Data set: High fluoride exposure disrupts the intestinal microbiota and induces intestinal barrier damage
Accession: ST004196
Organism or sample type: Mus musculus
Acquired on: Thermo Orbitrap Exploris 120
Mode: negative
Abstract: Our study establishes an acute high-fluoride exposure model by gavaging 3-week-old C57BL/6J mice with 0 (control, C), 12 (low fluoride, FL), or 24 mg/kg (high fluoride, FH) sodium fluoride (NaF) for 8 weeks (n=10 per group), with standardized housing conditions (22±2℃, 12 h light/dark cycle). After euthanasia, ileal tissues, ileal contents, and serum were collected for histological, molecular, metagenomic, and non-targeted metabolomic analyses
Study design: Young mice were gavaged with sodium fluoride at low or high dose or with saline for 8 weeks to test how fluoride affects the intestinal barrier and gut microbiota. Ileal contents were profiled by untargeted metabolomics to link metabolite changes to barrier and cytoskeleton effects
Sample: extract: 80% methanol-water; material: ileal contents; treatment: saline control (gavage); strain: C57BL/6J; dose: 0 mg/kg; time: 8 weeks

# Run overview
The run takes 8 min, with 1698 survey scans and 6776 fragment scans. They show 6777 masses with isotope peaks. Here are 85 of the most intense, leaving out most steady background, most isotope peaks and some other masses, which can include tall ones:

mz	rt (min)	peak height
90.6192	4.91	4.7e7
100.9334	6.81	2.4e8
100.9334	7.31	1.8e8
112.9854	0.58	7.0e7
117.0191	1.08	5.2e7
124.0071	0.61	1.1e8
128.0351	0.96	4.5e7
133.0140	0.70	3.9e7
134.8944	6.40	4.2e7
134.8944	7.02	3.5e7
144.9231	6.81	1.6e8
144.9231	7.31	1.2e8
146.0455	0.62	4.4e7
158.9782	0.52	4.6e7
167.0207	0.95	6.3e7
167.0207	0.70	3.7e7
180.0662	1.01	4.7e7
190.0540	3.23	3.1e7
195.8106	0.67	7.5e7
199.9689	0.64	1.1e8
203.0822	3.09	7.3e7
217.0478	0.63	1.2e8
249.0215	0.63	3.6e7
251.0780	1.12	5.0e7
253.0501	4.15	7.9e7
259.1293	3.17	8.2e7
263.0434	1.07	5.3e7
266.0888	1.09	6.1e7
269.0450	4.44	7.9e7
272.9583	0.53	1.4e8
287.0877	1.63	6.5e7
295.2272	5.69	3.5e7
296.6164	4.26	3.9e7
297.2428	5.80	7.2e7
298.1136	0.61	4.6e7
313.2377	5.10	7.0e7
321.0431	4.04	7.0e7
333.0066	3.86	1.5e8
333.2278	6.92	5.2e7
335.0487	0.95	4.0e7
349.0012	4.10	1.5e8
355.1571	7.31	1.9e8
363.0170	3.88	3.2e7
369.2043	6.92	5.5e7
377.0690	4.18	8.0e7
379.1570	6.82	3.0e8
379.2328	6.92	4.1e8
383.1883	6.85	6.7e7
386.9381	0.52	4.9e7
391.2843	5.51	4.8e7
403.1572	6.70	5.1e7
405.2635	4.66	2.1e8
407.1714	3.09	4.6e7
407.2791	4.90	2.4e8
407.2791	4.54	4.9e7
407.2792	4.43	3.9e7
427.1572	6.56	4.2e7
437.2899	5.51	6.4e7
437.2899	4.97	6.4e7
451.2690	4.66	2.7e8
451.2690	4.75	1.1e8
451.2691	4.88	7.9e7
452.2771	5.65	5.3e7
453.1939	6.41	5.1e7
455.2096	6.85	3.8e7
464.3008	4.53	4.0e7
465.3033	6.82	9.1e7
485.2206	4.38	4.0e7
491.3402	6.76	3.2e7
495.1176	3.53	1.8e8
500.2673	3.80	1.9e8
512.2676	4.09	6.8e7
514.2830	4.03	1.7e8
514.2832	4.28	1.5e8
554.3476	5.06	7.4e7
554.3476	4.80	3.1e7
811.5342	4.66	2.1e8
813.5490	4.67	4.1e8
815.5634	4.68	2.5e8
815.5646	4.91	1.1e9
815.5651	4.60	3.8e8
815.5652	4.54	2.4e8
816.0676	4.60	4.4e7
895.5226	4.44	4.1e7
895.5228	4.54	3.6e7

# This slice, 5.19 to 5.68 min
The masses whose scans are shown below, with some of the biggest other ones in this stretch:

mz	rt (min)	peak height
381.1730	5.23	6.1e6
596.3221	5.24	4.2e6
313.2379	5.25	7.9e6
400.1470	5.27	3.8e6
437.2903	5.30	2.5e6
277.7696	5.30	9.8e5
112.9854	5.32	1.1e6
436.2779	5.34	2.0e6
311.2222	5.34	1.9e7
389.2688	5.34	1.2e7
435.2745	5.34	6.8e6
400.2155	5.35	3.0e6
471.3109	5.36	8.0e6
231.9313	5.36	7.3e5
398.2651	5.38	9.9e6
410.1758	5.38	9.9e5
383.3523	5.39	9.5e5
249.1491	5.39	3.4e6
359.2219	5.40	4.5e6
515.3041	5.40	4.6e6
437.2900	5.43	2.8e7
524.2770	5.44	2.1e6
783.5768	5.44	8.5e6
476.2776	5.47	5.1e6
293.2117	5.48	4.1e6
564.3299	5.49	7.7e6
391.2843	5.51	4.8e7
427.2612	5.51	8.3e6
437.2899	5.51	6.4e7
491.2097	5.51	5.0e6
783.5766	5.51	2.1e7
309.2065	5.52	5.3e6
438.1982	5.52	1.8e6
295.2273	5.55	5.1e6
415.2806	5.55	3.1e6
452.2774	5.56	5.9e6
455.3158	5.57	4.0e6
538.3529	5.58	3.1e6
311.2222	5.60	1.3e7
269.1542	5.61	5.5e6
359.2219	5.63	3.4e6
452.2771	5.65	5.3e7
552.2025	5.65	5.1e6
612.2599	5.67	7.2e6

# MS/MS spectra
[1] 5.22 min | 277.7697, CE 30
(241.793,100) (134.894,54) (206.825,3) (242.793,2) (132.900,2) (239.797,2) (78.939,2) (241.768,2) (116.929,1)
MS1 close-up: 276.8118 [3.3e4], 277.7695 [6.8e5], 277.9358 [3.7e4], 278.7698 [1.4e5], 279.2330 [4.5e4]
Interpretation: Likely inorganic or metal-containing ion. (p = 0.80)

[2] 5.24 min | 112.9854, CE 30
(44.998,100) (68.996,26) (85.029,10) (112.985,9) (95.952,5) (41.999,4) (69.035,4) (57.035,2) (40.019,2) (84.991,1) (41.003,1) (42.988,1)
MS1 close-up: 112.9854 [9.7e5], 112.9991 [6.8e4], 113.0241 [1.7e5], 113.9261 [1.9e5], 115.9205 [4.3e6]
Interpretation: Composition C2F3O2-; not identified further. Much of the strong signal is not assigned to this ion.

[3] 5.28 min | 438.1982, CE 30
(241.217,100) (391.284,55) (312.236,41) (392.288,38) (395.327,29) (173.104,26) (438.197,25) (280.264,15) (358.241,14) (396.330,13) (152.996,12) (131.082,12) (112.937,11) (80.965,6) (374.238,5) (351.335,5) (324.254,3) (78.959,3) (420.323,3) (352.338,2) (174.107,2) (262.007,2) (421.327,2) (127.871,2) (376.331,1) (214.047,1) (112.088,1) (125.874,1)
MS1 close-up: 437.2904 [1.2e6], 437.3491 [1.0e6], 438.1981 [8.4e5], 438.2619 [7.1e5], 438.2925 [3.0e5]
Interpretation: No confident formula. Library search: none. The spectrum may be mixed.

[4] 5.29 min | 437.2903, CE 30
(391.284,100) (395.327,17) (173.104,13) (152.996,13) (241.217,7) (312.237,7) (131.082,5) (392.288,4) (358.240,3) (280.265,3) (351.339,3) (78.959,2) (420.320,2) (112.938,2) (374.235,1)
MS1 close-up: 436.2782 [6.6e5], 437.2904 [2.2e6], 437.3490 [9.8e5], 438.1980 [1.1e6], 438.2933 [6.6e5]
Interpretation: Best ion formula, uncertain: C25H41O6-. (p = 0.87). Likely class: Steroids and steroid derivatives.
Assigned peaks:
  391.284 = C24H39O4- (CH2O2 lost)
  241.217 = C15H29O2-

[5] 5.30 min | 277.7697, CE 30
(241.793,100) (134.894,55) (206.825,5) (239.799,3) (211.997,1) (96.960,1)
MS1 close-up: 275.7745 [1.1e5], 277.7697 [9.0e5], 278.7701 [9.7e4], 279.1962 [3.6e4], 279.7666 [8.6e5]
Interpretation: Likely inorganic or metal-containing ion. (p = 0.80)

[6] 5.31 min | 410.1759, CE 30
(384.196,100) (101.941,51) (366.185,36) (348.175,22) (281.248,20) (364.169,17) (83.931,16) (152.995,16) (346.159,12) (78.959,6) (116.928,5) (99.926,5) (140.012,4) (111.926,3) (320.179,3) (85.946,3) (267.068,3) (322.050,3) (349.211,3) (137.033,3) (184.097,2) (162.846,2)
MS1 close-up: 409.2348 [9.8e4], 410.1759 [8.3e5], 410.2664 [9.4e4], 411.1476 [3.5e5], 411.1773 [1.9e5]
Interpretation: Precursor loses CO2 to 366.185, CH2O2 to 364.169, CH2O2 + H2O to 346.159. No confident formula. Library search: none.

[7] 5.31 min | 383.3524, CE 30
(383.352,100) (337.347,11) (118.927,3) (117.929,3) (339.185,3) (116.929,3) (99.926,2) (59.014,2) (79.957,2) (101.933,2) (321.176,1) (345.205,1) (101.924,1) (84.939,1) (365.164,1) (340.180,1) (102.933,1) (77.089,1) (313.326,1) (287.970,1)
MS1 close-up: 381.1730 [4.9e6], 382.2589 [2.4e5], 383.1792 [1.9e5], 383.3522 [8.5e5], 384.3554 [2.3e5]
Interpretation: Composition C24H47O3-; not identified further.

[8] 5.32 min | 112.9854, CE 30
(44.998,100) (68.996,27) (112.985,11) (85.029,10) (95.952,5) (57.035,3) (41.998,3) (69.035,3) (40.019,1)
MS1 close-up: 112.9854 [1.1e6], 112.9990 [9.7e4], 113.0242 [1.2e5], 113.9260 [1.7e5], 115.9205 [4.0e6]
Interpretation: Composition C2F3O2-; not identified further. Much of the strong signal is not assigned to this ion.

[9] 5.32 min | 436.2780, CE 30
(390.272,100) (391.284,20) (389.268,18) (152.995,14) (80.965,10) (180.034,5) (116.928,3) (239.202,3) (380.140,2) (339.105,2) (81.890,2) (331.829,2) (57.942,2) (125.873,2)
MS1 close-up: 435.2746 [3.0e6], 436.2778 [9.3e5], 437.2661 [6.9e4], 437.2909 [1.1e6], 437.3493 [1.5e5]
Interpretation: Composition C25H39O6-; not identified further. The selected precursor is its M+1 isotope peak.

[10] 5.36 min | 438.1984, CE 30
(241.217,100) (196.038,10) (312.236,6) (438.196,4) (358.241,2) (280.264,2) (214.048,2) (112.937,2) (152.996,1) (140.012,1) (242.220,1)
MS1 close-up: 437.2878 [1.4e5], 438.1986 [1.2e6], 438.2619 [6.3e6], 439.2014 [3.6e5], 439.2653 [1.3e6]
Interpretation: Ranked ion formulas (unconfirmed): C18H32NO11-, score 0.08. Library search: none. The spectrum may be mixed.

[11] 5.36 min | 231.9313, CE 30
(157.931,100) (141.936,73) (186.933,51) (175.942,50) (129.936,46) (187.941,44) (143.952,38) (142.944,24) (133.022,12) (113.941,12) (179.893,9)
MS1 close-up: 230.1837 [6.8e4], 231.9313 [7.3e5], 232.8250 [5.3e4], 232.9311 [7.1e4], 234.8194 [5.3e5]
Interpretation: Likely inorganic or metal-containing ion. (p = 0.80)

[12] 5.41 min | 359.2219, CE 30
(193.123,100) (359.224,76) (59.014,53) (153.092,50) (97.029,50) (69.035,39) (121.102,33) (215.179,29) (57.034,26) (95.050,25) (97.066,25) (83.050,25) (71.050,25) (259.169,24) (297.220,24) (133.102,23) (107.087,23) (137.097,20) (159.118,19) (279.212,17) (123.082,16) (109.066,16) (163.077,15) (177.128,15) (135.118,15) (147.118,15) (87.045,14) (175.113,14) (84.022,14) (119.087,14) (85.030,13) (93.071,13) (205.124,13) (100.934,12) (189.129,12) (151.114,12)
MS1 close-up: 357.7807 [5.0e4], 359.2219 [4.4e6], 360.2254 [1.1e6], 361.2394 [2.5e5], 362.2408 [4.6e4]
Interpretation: A weak lead: FA 22:6;O2, C22H32O4, [M-H]-. (p = 0.65).
Assigned peaks:
  359.224 = C22H31O4- precursor
  279.212 = C21H27- (CH4O4 lost)
  259.169 = C17H23O2-
  193.123 = C12H17O2-
  189.129 = C13H17O-
  177.128 = C12H17O-
  175.113 = C12H15O-
  163.077 = C10H11O2-
  159.118 = C12H15-
  153.092 = C9H13O2-
  151.114 = C10H15O-
  147.118 = C11H15-
  137.097 = C9H13O-
  135.118 = C10H15-
  133.102 = C10H13-
  123.082 = C8H11O-
  121.102 = C9H13-
  119.087 = C9H11-
  109.066 = C7H9O-
  107.087 = C8H11-
  97.066 = C6H9O-
  97.029 = C5H5O2-
  95.050 = C6H7O-
  93.071 = C7H9-
  87.045 = C4H7O2-
  85.030 = C4H5O2-
  83.050 = C5H7O-
  71.050 = C4H7O-
  69.035 = C4H5O-
  59.014 = C2H3O2-
  57.034 = C3H5O-

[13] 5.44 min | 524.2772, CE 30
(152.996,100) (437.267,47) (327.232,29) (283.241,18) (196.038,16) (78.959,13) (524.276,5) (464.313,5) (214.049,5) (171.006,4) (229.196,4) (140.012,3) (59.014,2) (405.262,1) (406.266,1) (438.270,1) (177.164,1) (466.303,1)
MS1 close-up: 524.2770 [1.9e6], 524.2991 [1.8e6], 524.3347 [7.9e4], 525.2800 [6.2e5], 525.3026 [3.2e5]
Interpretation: C27H43NO7P-; most likely C27H44NO7P as [M-H]-. No structure assigned. (p = 0.99) The spectrum may be mixed.
Assigned peaks:
  524.276 = C27H43NO7P- precursor
  327.232 = C22H31O2-
  214.049 = C5H13NO6P-
  196.038 = C5H11NO5P-
  171.006 = C3H8O6P-
  152.996 = C3H6O5P-
  78.959 = O3P-

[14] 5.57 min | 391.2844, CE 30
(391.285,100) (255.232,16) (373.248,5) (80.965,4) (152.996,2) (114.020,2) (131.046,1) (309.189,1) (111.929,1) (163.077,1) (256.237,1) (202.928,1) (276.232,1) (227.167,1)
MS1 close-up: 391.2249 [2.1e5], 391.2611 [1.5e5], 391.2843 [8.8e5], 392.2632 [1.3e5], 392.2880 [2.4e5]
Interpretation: Best ion formula, uncertain: C24H39O4-. Possibly formed in the source. (p = 0.57).
Assigned peaks:
  391.285 = C24H39O4- precursor
  255.232 = C16H31O2-
  163.077 = C10H11O2-

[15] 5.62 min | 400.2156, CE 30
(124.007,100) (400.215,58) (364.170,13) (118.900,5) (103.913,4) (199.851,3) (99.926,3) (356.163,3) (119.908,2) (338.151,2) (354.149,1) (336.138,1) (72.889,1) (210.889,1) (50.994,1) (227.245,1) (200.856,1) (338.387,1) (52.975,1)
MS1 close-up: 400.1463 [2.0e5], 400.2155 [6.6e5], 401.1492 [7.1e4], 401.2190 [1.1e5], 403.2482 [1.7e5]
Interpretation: Ranked ion formulas (unconfirmed): C20H34NO5S-, score 0.18. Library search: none.

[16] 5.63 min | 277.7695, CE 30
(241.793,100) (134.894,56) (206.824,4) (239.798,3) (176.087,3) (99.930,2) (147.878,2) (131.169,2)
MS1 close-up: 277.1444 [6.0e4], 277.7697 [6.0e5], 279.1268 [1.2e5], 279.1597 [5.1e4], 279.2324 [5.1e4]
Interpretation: Likely inorganic or metal-containing ion. (p = 0.80)

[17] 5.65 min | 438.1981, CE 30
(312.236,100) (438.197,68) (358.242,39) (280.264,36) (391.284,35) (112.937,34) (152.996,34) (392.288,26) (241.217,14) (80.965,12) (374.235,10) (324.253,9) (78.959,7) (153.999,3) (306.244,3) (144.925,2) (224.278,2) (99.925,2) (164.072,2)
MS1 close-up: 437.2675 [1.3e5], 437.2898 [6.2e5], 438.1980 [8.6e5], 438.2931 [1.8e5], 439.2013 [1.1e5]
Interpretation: Precursor loses SO3 to 358.242. Ranked ion formulas (unconfirmed): C19H36NO6S2-, score 0.10. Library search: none.

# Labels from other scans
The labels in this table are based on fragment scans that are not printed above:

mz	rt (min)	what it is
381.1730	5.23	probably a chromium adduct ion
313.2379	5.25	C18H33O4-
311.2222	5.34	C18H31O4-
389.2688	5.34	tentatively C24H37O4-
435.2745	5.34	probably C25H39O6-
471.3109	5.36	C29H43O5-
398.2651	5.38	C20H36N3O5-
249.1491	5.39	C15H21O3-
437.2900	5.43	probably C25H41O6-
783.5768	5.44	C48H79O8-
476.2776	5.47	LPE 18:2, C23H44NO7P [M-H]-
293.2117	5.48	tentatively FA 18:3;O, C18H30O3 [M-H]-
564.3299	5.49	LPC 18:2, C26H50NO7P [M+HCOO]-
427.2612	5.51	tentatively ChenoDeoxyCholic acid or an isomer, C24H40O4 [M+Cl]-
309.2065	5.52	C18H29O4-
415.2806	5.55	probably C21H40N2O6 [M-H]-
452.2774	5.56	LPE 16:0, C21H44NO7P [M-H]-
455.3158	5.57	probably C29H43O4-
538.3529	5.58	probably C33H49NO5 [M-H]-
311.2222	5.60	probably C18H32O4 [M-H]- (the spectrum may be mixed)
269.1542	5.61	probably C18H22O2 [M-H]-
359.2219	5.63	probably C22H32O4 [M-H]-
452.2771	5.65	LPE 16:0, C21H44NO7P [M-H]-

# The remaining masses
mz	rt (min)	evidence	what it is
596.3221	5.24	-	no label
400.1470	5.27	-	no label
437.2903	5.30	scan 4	tentatively C25H41O6-
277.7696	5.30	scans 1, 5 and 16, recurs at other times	probably an inorganic or metal-containing ion (perhaps background, or a peak's tail)
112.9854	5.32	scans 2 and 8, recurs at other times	probably C2F3O2- (the spectrum may be mixed) (perhaps background, or a peak's tail)
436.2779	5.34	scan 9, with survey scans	probably an isotope peak of 435.2745
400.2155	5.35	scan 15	no label
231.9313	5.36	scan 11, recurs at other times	probably an inorganic or metal-containing ion (perhaps background, or a peak's tail)
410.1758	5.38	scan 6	no label
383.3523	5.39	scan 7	probably C24H47O3-
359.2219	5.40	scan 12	tentatively FA 22:6;O2, C22H32O4 [M-H]-
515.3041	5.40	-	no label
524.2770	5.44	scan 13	probably C27H44NO7P [M-H]- (the spectrum may be mixed)
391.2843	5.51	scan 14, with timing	probably [M-H]- of the molecule that gives 427.2612 (tentatively ChenoDeoxyCholic acid or an isomer)
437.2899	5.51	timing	probably [M+HCOO]- of the molecule that gives 427.2612 (tentatively ChenoDeoxyCholic acid or an isomer)
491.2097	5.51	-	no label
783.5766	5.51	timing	probably [2M-H]- of the molecule that gives 427.2612 (tentatively ChenoDeoxyCholic acid or an isomer)
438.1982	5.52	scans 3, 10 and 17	no label
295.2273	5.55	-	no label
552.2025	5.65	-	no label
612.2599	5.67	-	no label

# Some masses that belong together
- At 5.51 min, 4 masses probably come from one molecule, tentatively ChenoDeoxyCholic acid or an isomer (C24H40O4): 427.2612 [M+Cl]-, 391.2843 [M-H]-, 437.2899 [M+HCOO]- and 783.5766 [2M-H]-.